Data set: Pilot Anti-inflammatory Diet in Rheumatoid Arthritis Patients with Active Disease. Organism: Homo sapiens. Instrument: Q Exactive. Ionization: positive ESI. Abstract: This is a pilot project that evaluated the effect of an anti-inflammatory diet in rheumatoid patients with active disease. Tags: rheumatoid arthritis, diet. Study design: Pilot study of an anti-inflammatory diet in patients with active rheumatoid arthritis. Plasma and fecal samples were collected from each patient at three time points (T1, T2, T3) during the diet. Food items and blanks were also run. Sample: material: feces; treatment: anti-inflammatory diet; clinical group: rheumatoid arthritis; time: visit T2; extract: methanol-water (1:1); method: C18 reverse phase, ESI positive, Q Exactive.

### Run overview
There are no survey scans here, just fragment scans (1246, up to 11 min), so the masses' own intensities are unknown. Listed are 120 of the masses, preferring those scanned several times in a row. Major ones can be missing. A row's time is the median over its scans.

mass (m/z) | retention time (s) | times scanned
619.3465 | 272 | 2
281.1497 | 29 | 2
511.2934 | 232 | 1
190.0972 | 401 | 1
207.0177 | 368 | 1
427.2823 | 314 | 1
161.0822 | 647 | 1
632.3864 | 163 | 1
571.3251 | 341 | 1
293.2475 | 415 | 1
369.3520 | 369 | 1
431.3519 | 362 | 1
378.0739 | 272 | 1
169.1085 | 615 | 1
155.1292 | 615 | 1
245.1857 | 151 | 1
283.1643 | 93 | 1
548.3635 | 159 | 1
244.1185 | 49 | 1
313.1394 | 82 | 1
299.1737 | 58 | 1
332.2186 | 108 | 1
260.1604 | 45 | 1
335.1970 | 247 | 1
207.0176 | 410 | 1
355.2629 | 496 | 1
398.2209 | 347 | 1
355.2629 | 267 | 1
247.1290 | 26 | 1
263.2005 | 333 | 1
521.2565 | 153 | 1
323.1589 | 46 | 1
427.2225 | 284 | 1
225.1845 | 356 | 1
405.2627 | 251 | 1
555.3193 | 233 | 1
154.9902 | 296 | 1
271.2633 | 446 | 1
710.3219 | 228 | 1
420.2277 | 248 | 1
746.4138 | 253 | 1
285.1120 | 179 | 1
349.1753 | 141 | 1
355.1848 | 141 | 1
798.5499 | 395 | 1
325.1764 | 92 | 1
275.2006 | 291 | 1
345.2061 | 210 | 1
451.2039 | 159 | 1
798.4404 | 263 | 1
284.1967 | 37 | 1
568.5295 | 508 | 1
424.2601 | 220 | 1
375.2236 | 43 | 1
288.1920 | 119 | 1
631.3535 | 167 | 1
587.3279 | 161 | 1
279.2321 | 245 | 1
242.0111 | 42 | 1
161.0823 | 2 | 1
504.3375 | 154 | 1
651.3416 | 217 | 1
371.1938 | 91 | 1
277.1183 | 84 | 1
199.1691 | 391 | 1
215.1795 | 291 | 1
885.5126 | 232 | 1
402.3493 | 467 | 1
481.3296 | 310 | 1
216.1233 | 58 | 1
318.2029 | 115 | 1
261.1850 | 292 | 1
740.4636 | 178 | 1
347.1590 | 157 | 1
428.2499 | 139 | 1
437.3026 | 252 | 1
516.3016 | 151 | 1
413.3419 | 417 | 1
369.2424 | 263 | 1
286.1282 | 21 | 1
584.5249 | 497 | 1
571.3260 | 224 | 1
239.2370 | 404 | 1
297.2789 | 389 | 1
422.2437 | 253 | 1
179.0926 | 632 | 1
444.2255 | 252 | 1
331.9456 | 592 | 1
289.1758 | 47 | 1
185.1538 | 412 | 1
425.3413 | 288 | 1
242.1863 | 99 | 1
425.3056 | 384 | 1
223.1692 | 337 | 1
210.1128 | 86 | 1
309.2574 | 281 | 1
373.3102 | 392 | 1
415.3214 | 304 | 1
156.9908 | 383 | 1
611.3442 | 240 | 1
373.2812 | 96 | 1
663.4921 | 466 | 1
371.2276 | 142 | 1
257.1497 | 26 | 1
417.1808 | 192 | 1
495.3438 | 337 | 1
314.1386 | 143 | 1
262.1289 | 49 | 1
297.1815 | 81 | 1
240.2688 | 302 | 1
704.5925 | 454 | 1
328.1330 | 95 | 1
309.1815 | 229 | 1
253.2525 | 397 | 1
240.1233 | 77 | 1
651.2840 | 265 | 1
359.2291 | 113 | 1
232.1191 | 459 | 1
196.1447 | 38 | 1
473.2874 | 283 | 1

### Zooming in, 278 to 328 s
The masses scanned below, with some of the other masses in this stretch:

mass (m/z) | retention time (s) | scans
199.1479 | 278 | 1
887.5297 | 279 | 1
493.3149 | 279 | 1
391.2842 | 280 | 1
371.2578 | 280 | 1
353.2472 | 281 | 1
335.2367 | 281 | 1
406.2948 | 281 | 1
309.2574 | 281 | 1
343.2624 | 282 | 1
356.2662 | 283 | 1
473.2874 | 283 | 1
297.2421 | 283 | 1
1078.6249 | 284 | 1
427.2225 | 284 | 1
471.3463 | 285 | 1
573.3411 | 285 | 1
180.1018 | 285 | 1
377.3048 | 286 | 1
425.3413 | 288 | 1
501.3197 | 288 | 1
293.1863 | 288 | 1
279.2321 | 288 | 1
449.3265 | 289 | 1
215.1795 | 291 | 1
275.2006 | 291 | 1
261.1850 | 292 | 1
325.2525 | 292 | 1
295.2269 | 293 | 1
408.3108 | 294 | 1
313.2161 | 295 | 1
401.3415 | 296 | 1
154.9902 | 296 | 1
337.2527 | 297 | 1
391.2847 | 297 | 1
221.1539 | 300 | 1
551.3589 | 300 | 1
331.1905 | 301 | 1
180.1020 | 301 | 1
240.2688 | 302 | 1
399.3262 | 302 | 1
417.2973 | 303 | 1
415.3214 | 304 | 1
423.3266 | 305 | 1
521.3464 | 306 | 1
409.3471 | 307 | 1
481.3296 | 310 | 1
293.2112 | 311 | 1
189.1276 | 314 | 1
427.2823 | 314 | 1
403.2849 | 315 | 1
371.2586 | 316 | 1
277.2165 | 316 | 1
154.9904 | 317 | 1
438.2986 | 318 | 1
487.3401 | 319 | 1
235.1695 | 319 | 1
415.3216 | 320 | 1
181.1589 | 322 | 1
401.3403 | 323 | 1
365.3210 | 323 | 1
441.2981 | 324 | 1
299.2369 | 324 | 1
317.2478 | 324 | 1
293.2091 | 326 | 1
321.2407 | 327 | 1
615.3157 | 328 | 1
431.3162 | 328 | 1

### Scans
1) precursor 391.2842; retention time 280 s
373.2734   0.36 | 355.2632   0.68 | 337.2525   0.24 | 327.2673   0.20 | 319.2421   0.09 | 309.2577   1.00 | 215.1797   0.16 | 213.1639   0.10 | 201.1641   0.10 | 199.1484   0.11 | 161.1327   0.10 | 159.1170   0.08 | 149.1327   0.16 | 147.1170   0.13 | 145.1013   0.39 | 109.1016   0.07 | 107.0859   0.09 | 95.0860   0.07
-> [M+H]+, C24H38O4, CC(CCC(=O)O)C1CCC2C3CCC4CC(O)CCC4(C)C3CC(=O)C12C, 12-Ketolithocholic acid [level 2]. (Steroids and steroid derivatives).
Fragment ions: 373.2734 C24H37O3+ loss of H2O; 355.2632 C24H35O2+ loss of 2 H2O; 337.2525 C24H33O+ loss of 3 H2O; 319.2421 C24H31+; 309.2577 C23H33+; 215.1797 C16H23+; 213.1639 C16H21+; 201.1641 C15H21+; 199.1484 C15H19+; 161.1327 C12H17+; 159.1170 C12H15+; 149.1327 C11H17+; 147.1170 C11H15+; 145.1013 C11H13+; 109.1016 C8H13+; 107.0859 C8H11+; 95.0860 C7H11+

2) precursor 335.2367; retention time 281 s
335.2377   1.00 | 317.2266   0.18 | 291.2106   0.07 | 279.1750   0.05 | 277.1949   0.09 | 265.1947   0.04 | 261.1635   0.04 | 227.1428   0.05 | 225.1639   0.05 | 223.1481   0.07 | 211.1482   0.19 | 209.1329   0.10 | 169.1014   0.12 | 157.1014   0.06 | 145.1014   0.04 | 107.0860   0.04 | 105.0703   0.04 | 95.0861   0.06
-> Ion formula C24H31O+; adduct and structure open. May be an in-source fragment. Estimated probability 0.92.
Fragment ions: 335.2377 precursor; 317.2266 C24H29+ loss of H2O; 291.2106 C22H27+ loss of C2H4O; 279.1750 C20H23O+ loss of C4H8; 277.1949 C21H25+ loss of C3H6O; 261.1635 C20H21+ loss of C4H10O; 227.1428 C16H19O+; 225.1639 C17H21+; 223.1481 C17H19+; 211.1482 C16H19+; 209.1329 C16H17+; 169.1014 C13H13+; 157.1014 C12H13+; 145.1014 C11H13+; 107.0860 C8H11+; 105.0703 C8H9+; 95.0861 C7H11+

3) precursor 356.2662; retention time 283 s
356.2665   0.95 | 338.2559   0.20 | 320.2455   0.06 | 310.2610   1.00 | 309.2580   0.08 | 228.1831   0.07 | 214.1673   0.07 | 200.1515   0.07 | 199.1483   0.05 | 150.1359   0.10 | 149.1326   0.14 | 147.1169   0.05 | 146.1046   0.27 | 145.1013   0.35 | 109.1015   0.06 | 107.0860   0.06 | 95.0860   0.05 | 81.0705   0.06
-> Ion formula probably C24H35O2+. What was isolated is the M+1 isotope of that ion.

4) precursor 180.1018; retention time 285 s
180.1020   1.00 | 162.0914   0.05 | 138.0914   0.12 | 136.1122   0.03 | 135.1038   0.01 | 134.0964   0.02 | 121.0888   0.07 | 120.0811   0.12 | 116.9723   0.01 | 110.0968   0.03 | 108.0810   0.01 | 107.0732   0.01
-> Ion formula C10H14NO2+; adduct and structure open. Estimated probability 0.99.
Fragment ions: 180.1020 precursor; 162.0914 C10H12NO+ loss of H2O; 138.0914 C8H12NO+ loss of C2H2O; 136.1122 C9H14N+ loss of CO2; 134.0964 C9H12N+ loss of CH2O2; 121.0888 C8H11N+•; 120.0811 C8H10N+ loss of C2H4O2; 110.0968 C7H12N+ loss of C3H2O2; 108.0810 C7H10N+ loss of C3H4O2

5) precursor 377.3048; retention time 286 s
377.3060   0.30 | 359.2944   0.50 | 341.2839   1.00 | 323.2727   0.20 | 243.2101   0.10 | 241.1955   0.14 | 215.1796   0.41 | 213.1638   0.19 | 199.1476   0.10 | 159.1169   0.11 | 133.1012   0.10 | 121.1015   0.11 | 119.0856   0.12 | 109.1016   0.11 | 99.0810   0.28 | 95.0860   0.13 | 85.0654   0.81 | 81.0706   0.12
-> Ion formula C24H41O3+; adduct and structure open. Estimated probability 1.00. Class: Steroids and steroid derivatives.
Fragment ions: 377.3060 precursor; 359.2944 C24H39O2+ loss of H2O; 341.2839 C24H37O+ loss of 2 H2O; 215.1796 C16H23+; 199.1476 C15H19+; 159.1169 C12H15+; 133.1012 C10H13+; 121.1015 C9H13+; 119.0856 C9H11+; 109.1016 C8H13+; 99.0810 C6H11O+; 95.0860 C7H11+; 85.0654 C5H9O+; 81.0706 C6H9+

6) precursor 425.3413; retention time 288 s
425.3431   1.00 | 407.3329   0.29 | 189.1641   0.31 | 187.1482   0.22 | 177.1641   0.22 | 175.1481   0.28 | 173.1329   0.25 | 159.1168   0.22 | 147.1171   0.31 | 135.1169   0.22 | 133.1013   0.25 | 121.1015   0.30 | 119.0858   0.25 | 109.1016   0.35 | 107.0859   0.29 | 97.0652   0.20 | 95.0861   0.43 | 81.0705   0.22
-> Ion formula C29H45O2+; adduct and structure open. Estimated probability 1.00.
Fragment ions: 425.3431 precursor; 407.3329 C29H43O+ loss of H2O; 189.1641 C14H21+; 187.1482 C14H19+; 177.1641 C13H21+; 175.1481 C13H19+; 173.1329 C13H17+; 159.1168 C12H15+; 147.1171 C11H15+; 135.1169 C10H15+; 133.1013 C10H13+; 121.1015 C9H13+; 119.0858 C9H11+; 109.1016 C8H13+; 107.0859 C8H11+; 97.0652 C6H9O+; 95.0861 C7H11+; 81.0705 C6H9+

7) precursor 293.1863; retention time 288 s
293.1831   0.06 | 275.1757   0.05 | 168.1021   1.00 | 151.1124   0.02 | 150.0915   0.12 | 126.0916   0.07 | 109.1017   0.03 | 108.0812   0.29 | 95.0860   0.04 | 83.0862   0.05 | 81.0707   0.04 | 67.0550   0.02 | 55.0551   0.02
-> Ion formula C16H25N2O3+; adduct and structure open. Estimated probability 0.98.
Fragment ions: 275.1757 C16H23N2O2+ loss of H2O; 168.1021 C9H14NO2+; 150.0915 C9H12NO+; 126.0916 C7H12NO+; 108.0812 C7H10N+; 95.0860 C7H11+; 83.0862 C6H11+

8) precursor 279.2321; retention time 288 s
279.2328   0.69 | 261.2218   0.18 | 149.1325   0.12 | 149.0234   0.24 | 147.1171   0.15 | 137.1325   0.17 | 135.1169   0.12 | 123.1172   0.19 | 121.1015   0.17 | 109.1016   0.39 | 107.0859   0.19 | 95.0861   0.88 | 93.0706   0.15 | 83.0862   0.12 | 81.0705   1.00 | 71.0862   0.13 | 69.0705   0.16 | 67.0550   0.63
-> Ion formula C18H31O2+; adduct and structure open. Estimated probability 1.00. Class: Fatty Acyls.
Fragment ions: 279.2328 precursor; 261.2218 C18H29O+ loss of H2O; 149.1325 C11H17+; 147.1171 C11H15+; 137.1325 C10H17+; 135.1169 C10H15+; 123.1172 C9H15+; 121.1015 C9H13+; 109.1016 C8H13+; 107.0859 C8H11+; 95.0861 C7H11+; 93.0706 C7H9+; 83.0862 C6H11+; 81.0705 C6H9+; 71.0862 C5H11+; 69.0705 C5H9+; 67.0550 C5H7+

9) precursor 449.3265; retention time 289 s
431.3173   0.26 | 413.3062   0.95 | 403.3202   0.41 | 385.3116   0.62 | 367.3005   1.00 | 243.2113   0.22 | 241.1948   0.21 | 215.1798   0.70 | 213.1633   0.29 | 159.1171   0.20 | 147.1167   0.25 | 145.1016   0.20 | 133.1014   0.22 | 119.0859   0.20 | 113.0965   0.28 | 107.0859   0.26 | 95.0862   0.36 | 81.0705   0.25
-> Level 3: related to the [M+H]+ ion of 12-Ketolithocholic acid, CC(CCC(=O)O)C1CCC2C3CCC4CC(O)CCC4(C)C3CC(=O)C12C, with +C3H6O (+58.0419 Da). That gives C27H44O5 ([M+H]+). The formula is firmer than the structure.
Fragment ions: 431.3173 C27H43O4+ loss of H2O; 413.3062 C27H41O3+ loss of 2 H2O; 385.3116 C26H41O2+ loss of CH2O2 + H2O; 367.3005 C26H39O+; 215.1798 C16H23+; 159.1171 C12H15+; 147.1167 C11H15+; 145.1016 C11H13+; 133.1014 C10H13+; 119.0859 C9H11+; 107.0859 C8H11+; 95.0862 C7H11+; 81.0705 C6H9+

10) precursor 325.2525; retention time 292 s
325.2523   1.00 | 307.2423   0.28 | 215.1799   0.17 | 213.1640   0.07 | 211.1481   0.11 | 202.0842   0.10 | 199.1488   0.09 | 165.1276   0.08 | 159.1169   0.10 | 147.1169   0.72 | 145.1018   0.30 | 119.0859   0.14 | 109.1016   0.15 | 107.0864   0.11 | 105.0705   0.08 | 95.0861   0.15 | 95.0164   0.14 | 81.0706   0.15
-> Ion formula C23H33O+; adduct and structure open. Estimated probability 0.96.
Fragment ions: 325.2523 precursor; 307.2423 C23H31+ loss of H2O; 215.1799 C16H23+; 213.1640 C16H21+; 211.1481 C16H19+; 199.1488 C15H19+; 165.1276 C11H17O+; 159.1169 C12H15+; 147.1169 C11H15+; 145.1018 C11H13+; 119.0859 C9H11+; 109.1016 C8H13+; 107.0864 C8H11+; 105.0705 C8H9+; 95.0861 C7H11+; 81.0706 C6H9+

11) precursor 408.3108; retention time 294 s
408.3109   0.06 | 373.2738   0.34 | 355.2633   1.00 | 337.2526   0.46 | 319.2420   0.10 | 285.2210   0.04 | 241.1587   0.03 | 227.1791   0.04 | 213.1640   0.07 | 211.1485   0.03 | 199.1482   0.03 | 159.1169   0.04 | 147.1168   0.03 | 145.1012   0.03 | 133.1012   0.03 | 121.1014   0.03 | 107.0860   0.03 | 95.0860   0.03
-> Ion formula C24H42NO4+; adduct and structure open. Estimated probability 1.00. Class: Steroids and steroid derivatives.
Fragment ions: 408.3109 precursor; 373.2738 C24H37O3+ loss of H2O + NH3; 355.2633 C24H35O2+ loss of 2 H2O + NH3; 337.2526 C24H33O+; 319.2420 C24H31+; 213.1640 C16H21+; 159.1169 C12H15+

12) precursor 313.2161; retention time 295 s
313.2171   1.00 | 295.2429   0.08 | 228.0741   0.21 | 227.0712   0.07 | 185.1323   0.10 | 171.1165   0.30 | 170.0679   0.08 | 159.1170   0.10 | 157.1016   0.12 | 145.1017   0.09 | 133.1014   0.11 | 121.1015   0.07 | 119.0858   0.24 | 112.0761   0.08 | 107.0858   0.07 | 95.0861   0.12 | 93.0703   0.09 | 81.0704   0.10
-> Ion formula C21H29O2+; adduct and structure open. Estimated probability 1.00.
Fragment ions: 313.2171 precursor; 185.1323 C14H17+; 171.1165 C13H15+; 159.1170 C12H15+; 157.1016 C12H13+; 145.1017 C11H13+; 133.1014 C10H13+; 121.1015 C9H13+; 119.0858 C9H11+; 107.0858 C8H11+; 95.0861 C7H11+; 93.0703 C7H9+; 81.0704 C6H9+
Structure candidates for C21H28O2 [M+H]+, most likely first: dydrogesterone, CC(=O)C1CCC2C3C=CC4=CC(=O)CCC4(C)C3CCC12C: 20%; none of these: 80%

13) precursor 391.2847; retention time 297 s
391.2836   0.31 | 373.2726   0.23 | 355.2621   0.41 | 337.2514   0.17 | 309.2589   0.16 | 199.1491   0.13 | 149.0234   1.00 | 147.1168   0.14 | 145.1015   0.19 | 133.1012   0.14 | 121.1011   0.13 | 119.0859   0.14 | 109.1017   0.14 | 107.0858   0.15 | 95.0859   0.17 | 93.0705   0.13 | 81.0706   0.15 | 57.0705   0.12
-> Ion formula C24H39O4+; adduct and structure open. Estimated probability 1.00. Class: Steroids and steroid derivatives.
Fragment ions: 391.2836 precursor; 309.2589 C23H33+; 199.1491 C15H19+; 149.0234 C8H5O3+; 147.1168 C11H15+; 145.1015 C11H13+; 133.1012 C10H13+; 121.1011 C9H13+; 119.0859 C9H11+; 109.1017 C8H13+; 107.0858 C8H11+; 95.0859 C7H11+; 93.0705 C7H9+; 81.0706 C6H9+; 57.0705 C4H9+
Structure candidates for C24H38O4 [M+H]+, most likely first: 3beta,7alpha-Dihydroxychol-4-en-24-oic Acid, CC(CCC(=O)O)C1CCC2C3C(O)CC4=CC(O)CCC4(C)C3CCC12C: 8%; 3beta-Hydroxy-11-oxo-5beta-cholan-24-oic Acid, CC(CCC(=O)O)C1CCC2C3CCC4CC(O)CCC4(C)C3C(=O)CC12C: 7%; 3alpha,12beta-Dihydroxy-5beta-chol-9(11)-en-24-oic Acid, CC(CCC(=O)O)C1CCC2C3CCC4CC(O)CCC4(C)C3=CC(O)C12C: 6%; 1alpha-Hydroxy-3-oxo-5beta-cholan-24-oic Acid, CC(CCC(=O)O)C1CCC2C3CCC4CC(=O)CC(O)C4(C)C3CCC12C: 4%; 7beta-Hydroxy-12-oxo-5beta-cholan-24-oic Acid, CC(CCC(=O)O)C1CCC2C3C(O)CC4CCCCC4(C)C3CC(=O)C12C: 4%; none of these: 71%

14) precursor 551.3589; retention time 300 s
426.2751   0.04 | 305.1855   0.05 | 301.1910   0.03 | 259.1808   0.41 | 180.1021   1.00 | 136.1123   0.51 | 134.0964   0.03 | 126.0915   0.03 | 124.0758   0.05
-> Low-mass fragments fit 136.1123 C9H14N+. Candidate ion formulas, none certain: C32H47N4O4+ 0.12.

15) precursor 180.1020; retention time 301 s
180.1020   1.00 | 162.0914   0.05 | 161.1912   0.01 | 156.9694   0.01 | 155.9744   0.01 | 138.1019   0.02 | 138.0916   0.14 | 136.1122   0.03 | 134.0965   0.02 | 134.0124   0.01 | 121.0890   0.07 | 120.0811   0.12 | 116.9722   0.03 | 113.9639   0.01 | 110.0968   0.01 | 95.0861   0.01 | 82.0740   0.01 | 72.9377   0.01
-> Ion formula C10H14NO2+; adduct and structure open. Estimated probability 0.99.
Fragment ions: 180.1020 precursor; 162.0914 C10H12NO+ loss of H2O; 138.0916 C8H12NO+ loss of C2H2O; 136.1122 C9H14N+ loss of CO2; 134.0965 C9H12N+ loss of CH2O2; 121.0890 C8H11N+•; 120.0811 C8H10N+ loss of C2H4O2; 110.0968 C7H12N+ loss of C3H2O2; 95.0861 C7H11+ loss of C3H3NO2

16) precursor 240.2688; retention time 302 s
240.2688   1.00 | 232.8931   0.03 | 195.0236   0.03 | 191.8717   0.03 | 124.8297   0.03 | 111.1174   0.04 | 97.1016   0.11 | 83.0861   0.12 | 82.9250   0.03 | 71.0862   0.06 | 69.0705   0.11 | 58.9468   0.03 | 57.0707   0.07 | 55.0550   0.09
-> Ion formula C16H34N+; adduct and structure open. Estimated probability 1.00.
Fragment ions: 240.2688 precursor; 111.1174 C8H15+; 97.1016 C7H13+; 83.0861 C6H11+; 71.0862 C5H11+; 69.0705 C5H9+; 57.0707 C4H9+; 55.0550 C4H7+

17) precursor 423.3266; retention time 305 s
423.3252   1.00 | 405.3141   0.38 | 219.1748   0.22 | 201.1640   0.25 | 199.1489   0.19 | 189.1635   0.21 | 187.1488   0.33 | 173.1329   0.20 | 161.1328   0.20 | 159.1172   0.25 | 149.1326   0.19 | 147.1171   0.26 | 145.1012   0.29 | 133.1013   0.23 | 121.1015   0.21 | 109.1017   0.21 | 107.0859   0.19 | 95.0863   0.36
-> Ion formula C29H43O2+; adduct and structure open. Estimated probability 0.92.
Fragment ions: 423.3252 precursor; 219.1748 C15H23O+; 201.1640 C15H21+; 199.1489 C15H19+; 189.1635 C14H21+; 187.1488 C14H19+; 173.1329 C13H17+; 161.1328 C12H17+; 159.1172 C12H15+; 149.1326 C11H17+; 147.1171 C11H15+; 145.1012 C11H13+; 133.1013 C10H13+; 121.1015 C9H13+; 109.1017 C8H13+; 107.0859 C8H11+; 95.0863 C7H11+

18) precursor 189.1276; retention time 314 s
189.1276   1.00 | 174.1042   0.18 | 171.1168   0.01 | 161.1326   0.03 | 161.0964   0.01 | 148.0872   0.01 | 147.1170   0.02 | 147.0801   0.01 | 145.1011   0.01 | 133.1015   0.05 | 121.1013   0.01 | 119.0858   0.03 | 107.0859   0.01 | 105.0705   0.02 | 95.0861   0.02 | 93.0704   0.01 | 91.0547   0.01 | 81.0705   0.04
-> Ion formula C13H17O+; adduct and structure open. Estimated probability 0.99.
Fragment ions: 189.1276 precursor; 174.1042 C12H14O+•; 171.1168 C13H15+ loss of H2O; 161.1326 C12H17+ loss of CO; 161.0964 C11H13O+ loss of C2H4; 147.1170 C11H15+ loss of C2H2O; 145.1011 C11H13+ loss of C2H4O; 133.1015 C10H13+ loss of C3H4O; 119.0858 C9H11+ loss of C4H6O; 107.0859 C8H11+ loss of C5H6O; 105.0705 C8H9+ loss of C5H8O; 95.0861 C7H11+ loss of C6H6O; 93.0704 C7H9+ loss of C6H8O; 91.0547 C7H7+ loss of C6H10O; 81.0705 C6H9+

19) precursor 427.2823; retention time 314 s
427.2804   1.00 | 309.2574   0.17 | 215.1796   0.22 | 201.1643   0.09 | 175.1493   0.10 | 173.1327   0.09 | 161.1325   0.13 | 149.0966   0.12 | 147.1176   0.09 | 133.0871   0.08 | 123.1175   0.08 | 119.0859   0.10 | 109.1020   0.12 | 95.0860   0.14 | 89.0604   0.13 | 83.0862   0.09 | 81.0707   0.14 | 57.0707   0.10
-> Low-mass fragments fit 173.1327 C13H17+, 161.1325 C12H17+, 149.0966 C10H13O+, 147.1176 C11H15+, 123.1175 C9H15+, 119.0859 C9H11+, 109.1020 C8H13+, 95.0860 C7H11+, 89.0604 C4H9O2+, 83.0862 C6H11+. Commonly read as 89.0604 (polyethylene glycol unit), though other structures fit.

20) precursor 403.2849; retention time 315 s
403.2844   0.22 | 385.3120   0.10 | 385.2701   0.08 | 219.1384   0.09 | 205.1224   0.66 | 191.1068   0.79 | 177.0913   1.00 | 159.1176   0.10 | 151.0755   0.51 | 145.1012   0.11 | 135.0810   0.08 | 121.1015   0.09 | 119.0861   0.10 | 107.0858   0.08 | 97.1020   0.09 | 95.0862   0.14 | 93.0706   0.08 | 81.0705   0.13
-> Ion formula C25H39O4+; adduct and structure open. Estimated probability 1.00.
Fragment ions: 403.2844 precursor; 219.1384 C14H19O2+; 205.1224 C13H17O2+; 191.1068 C12H15O2+; 177.0913 C11H13O2+; 159.1176 C12H15+; 151.0755 C9H11O2+; 145.1012 C11H13+; 135.0810 C9H11O+; 121.1015 C9H13+; 119.0861 C9H11+; 107.0858 C8H11+; 97.1020 C7H13+; 95.0862 C7H11+; 93.0706 C7H9+; 81.0705 C6H9+

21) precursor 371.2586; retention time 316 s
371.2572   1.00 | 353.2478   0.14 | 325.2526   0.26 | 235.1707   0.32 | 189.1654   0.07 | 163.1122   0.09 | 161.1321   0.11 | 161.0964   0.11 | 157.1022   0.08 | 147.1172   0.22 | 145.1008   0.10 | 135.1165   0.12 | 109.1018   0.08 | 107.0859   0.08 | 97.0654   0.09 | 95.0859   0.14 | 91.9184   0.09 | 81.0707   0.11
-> Ion formula C24H35O3+; adduct and structure open. Estimated probability 1.00. Class: Steroids and steroid derivatives.
Fragment ions: 371.2572 precursor; 353.2478 C24H33O2+ loss of H2O; 325.2526 C23H33O+ loss of CH2O2; 235.1707 C15H23O2+; 163.1122 C11H15O+; 161.1321 C12H17+; 161.0964 C11H13O+; 157.1022 C12H13+; 147.1172 C11H15+; 145.1008 C11H13+; 135.1165 C10H15+; 109.1018 C8H13+; 107.0859 C8H11+; 97.0654 C6H9O+; 95.0859 C7H11+; 81.0707 C6H9+

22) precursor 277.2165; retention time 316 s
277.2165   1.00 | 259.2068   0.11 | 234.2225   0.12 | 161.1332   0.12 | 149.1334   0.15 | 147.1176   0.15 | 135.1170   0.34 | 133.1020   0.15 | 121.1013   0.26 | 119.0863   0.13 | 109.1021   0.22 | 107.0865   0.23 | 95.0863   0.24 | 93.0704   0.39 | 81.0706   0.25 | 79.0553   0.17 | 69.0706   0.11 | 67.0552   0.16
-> Ion formula C18H29O2+; adduct and structure open. Estimated probability 1.00.
Fragment ions: 277.2165 precursor; 259.2068 C18H27O+ loss of H2O; 161.1332 C12H17+; 149.1334 C11H17+; 147.1176 C11H15+; 135.1170 C10H15+; 133.1020 C10H13+; 121.1013 C9H13+; 119.0863 C9H11+; 109.1021 C8H13+; 107.0865 C8H11+; 95.0863 C7H11+; 93.0704 C7H9+; 81.0706 C6H9+; 79.0553 C6H7+; 69.0706 C5H9+; 67.0552 C5H7+

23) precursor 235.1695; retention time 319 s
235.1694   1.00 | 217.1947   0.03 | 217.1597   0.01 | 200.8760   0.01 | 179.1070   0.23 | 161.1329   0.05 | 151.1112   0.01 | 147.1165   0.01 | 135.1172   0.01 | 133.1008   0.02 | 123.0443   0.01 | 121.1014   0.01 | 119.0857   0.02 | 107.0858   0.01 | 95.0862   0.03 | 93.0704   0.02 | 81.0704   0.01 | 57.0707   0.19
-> Likely 3,5-Ditert-butyl-4-hydroxybenzaldehyde, CC(C)(C)c1cc(C=O)cc(C(C)(C)C)c1O (C15H22O2, [M+H]+). Estimated probability 0.84.
Fragment ions: 235.1694 precursor; 217.1597 C15H21O+ loss of H2O; 179.1070 C11H15O2+ from *c1cc(C=O)cc(C(C)(C)C)c1O; 161.1329 C12H17+ loss of C3H6O2; 151.1112 C10H15O+ loss of C5H8O; 147.1165 C11H15+ loss of C4H8O2; 135.1172 C10H15+; 133.1008 C10H13+; 123.0443 C7H7O2+; 121.1014 C9H13+; 119.0857 C9H11+; 107.0858 C8H11+; 95.0862 C7H11+; 93.0704 C7H9+; 81.0704 C6H9+; 57.0707 C4H9+ from *C(C)(C)C
Structure candidates for C15H22O2 [M+H]+, most likely first: 3,5-Ditert-butyl-4-hydroxybenzaldehyde, CC(C)(C)c1cc(C=O)cc(C(C)(C)C)c1O: 84%; 3,5-Di-tert-butylsalicylaldehyde, CC(C)(C)c1cc(C=O)c(O)c(C(C)(C)C)c1: 6%; none of these: 10%

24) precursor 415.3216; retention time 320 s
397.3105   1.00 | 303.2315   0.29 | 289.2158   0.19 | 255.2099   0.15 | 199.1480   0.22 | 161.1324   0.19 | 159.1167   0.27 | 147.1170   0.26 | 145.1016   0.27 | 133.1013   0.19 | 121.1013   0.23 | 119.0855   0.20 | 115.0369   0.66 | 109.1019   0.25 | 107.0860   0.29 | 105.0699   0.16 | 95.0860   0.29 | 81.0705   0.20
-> Likely formula C27H46O5 ([M+H-2H2O]+, ion C27H43O3+). Estimated probability 0.94. Class: Steroids and steroid derivatives.
Fragment ions: 397.3105 C27H41O2+ loss of H2O; 303.2315 C20H31O2+; 199.1480 C15H19+; 161.1324 C12H17+; 159.1167 C12H15+; 147.1170 C11H15+; 145.1016 C11H13+; 133.1013 C10H13+; 121.1013 C9H13+; 119.0855 C9H11+; 109.1019 C8H13+; 107.0860 C8H11+; 105.0699 C8H9+; 95.0860 C7H11+; 81.0705 C6H9+
Structure candidates for C27H46O5 [M+H-2H2O]+, most likely first: trihydroxycholestanoic acid, CC(CCCC(C)C1CCC2C3C(O)CC4CC(O)CCC4(C)C3CC(O)C12C)C(=O)O: 18%; CC(CCCC(C)C1CC(O)C2C3C(O)CC4CC(O)CCC4(C)C3CCC12C)C(=O)O: 5%; CC(CCCC(C)C1C(O)CC2C3C(O)CC4CC(O)CCC4(C)C3CCC21C)C(=O)O: 3%; none of these: 74%

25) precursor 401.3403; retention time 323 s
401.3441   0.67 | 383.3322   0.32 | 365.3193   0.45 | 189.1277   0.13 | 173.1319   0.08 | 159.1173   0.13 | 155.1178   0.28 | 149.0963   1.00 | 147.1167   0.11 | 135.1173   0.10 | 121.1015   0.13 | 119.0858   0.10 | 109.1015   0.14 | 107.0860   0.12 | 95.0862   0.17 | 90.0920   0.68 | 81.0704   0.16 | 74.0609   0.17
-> Likely formula C27H44O2 ([M+H]+, ion C27H45O2+). Estimated probability 0.77. Class: Steroids and steroid derivatives.
Fragment ions: 401.3441 precursor; 383.3322 C27H43O+ loss of H2O; 189.1277 C13H17O+; 159.1173 C12H15+; 149.0963 C10H13O+; 147.1167 C11H15+; 135.1173 C10H15+; 121.1015 C9H13+; 119.0858 C9H11+; 109.1015 C8H13+; 107.0860 C8H11+; 95.0862 C7H11+; 81.0704 C6H9+

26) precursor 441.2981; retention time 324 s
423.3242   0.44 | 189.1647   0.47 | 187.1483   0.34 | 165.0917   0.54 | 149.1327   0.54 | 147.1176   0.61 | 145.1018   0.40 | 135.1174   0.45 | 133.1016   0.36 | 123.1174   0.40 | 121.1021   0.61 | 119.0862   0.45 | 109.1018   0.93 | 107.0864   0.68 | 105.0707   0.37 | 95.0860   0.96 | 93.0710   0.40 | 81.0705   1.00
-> Level 4: C28H41O4+.
Fragment ions: 189.1647 C14H21+; 187.1483 C14H19+; 165.0917 C10H13O2+; 149.1327 C11H17+; 147.1176 C11H15+; 145.1018 C11H13+; 135.1174 C10H15+; 133.1016 C10H13+; 123.1174 C9H15+; 121.1021 C9H13+; 119.0862 C9H11+; 109.1018 C8H13+; 107.0864 C8H11+; 105.0707 C8H9+; 95.0860 C7H11+; 93.0710 C7H9+; 81.0705 C6H9+

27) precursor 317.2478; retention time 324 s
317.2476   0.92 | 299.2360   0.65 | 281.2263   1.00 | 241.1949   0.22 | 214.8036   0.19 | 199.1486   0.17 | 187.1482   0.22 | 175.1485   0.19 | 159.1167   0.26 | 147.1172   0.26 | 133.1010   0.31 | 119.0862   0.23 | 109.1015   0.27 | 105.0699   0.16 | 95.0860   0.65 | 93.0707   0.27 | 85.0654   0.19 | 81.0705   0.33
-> Tentatively pregnenolone, CC(=O)C1CCC2C3CC=C4CC(O)CCC4(C)C3CCC12C or a related isomer (C21H32O2, [M+H]+). Estimated probability 0.62. Class: Steroids and steroid derivatives.
Fragment ions: 317.2476 precursor; 281.2263 C21H29+ loss of 2 H2O; 241.1949 C18H25+ loss of C3H8O2; 199.1486 C15H19+; 187.1482 C14H19+; 175.1485 C13H19+; 159.1167 C12H15+; 147.1172 C11H15+; 133.1010 C10H13+; 119.0862 C9H11+; 109.1015 C8H13+; 105.0699 C8H9+; 95.0860 C7H11+; 93.0707 C7H9+; 85.0654 C5H9O+; 81.0705 C6H9+
Structure candidates for C21H32O2 [M+H]+, most likely first: pregnenolone, CC(=O)C1CCC2C3CC=C4CC(O)CCC4(C)C3CCC12C: 49%; CC(=O)C1CCC2C3CC=C4CCCC(O)C4(C)C3CCC12C: 5%; none of these: 46%

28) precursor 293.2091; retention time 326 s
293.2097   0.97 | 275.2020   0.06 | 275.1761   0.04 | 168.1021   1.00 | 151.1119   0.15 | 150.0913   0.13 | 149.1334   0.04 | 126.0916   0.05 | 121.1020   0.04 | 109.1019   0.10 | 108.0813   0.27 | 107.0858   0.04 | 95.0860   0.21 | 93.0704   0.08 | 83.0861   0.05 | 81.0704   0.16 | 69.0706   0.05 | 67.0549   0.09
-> Ion formula probably C16H30NaO3+. Another ion of the same compound would help confirm this.

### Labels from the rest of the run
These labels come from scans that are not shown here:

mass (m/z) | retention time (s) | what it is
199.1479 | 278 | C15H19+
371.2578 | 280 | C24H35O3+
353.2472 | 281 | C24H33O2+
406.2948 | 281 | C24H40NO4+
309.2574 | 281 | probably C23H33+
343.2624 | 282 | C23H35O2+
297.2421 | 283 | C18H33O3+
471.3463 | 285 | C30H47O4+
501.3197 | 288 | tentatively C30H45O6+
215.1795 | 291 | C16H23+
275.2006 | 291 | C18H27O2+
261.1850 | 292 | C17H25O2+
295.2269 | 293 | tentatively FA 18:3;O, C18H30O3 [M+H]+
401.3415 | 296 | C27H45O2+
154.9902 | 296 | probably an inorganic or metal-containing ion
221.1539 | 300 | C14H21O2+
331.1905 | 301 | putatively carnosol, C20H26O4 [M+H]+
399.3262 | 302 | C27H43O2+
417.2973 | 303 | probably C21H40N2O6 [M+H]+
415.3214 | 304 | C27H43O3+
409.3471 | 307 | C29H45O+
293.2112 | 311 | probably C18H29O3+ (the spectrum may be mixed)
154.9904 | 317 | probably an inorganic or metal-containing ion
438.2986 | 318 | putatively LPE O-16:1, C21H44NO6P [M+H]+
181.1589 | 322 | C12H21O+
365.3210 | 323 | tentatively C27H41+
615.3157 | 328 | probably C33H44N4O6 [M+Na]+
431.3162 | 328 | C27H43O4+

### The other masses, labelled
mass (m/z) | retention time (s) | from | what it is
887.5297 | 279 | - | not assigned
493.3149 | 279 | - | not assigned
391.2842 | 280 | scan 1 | putatively 12-Ketolithocholic acid, C24H38O4 [M+H]+
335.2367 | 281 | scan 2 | C24H31O+
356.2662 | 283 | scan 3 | perhaps an isotope peak of C24H35O2+
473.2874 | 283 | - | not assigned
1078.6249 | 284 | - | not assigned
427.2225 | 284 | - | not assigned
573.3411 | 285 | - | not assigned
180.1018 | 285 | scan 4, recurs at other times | C10H14NO2+ (perhaps background, or a peak's tail)
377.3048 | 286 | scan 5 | C24H41O3+
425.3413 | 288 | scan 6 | C29H45O2+
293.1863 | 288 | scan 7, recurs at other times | C16H25N2O3+ (perhaps background, or a peak's tail)
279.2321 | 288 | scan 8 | C18H31O2+
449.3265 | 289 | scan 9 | probably C27H44O5 [M+H]+
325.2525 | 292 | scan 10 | C23H33O+
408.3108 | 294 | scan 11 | C24H42NO4+
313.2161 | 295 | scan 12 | C21H29O2+
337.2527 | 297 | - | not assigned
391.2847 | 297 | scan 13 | C24H39O4+
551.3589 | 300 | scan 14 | not assigned
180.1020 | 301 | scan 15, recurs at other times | C10H14NO2+ (perhaps background, or a peak's tail)
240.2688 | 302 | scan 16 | C16H34N+
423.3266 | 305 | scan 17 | C29H43O2+
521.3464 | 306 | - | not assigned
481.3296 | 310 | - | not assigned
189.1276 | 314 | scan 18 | C13H17O+
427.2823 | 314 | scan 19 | not assigned
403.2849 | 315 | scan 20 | C25H39O4+
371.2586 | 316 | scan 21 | C24H35O3+
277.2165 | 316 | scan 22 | C18H29O2+
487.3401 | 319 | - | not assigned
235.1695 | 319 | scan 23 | likely 3,5-Ditert-butyl-4-hydroxybenzaldehyde, C15H22O2 [M+H]+, usually a lab contaminant
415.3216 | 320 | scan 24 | probably C27H46O5 [M+H-2H2O]+
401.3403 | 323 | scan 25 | probably C27H44O2 [M+H]+
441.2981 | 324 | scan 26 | C28H41O4+
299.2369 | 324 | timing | probably [M+H-H2O]+ of the molecule that gives 317.2478 (tentatively pregnenolone or an isomer)
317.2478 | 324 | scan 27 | tentatively pregnenolone or an isomer, C21H32O2 [M+H]+
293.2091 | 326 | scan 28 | tentatively C16H30NaO3+
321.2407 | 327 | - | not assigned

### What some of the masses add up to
- At 324 s, 2 masses probably come from one molecule, tentatively pregnenolone or an isomer (C21H32O2): 317.2478 [M+H]+ and 299.2369 [M+H-H2O]+.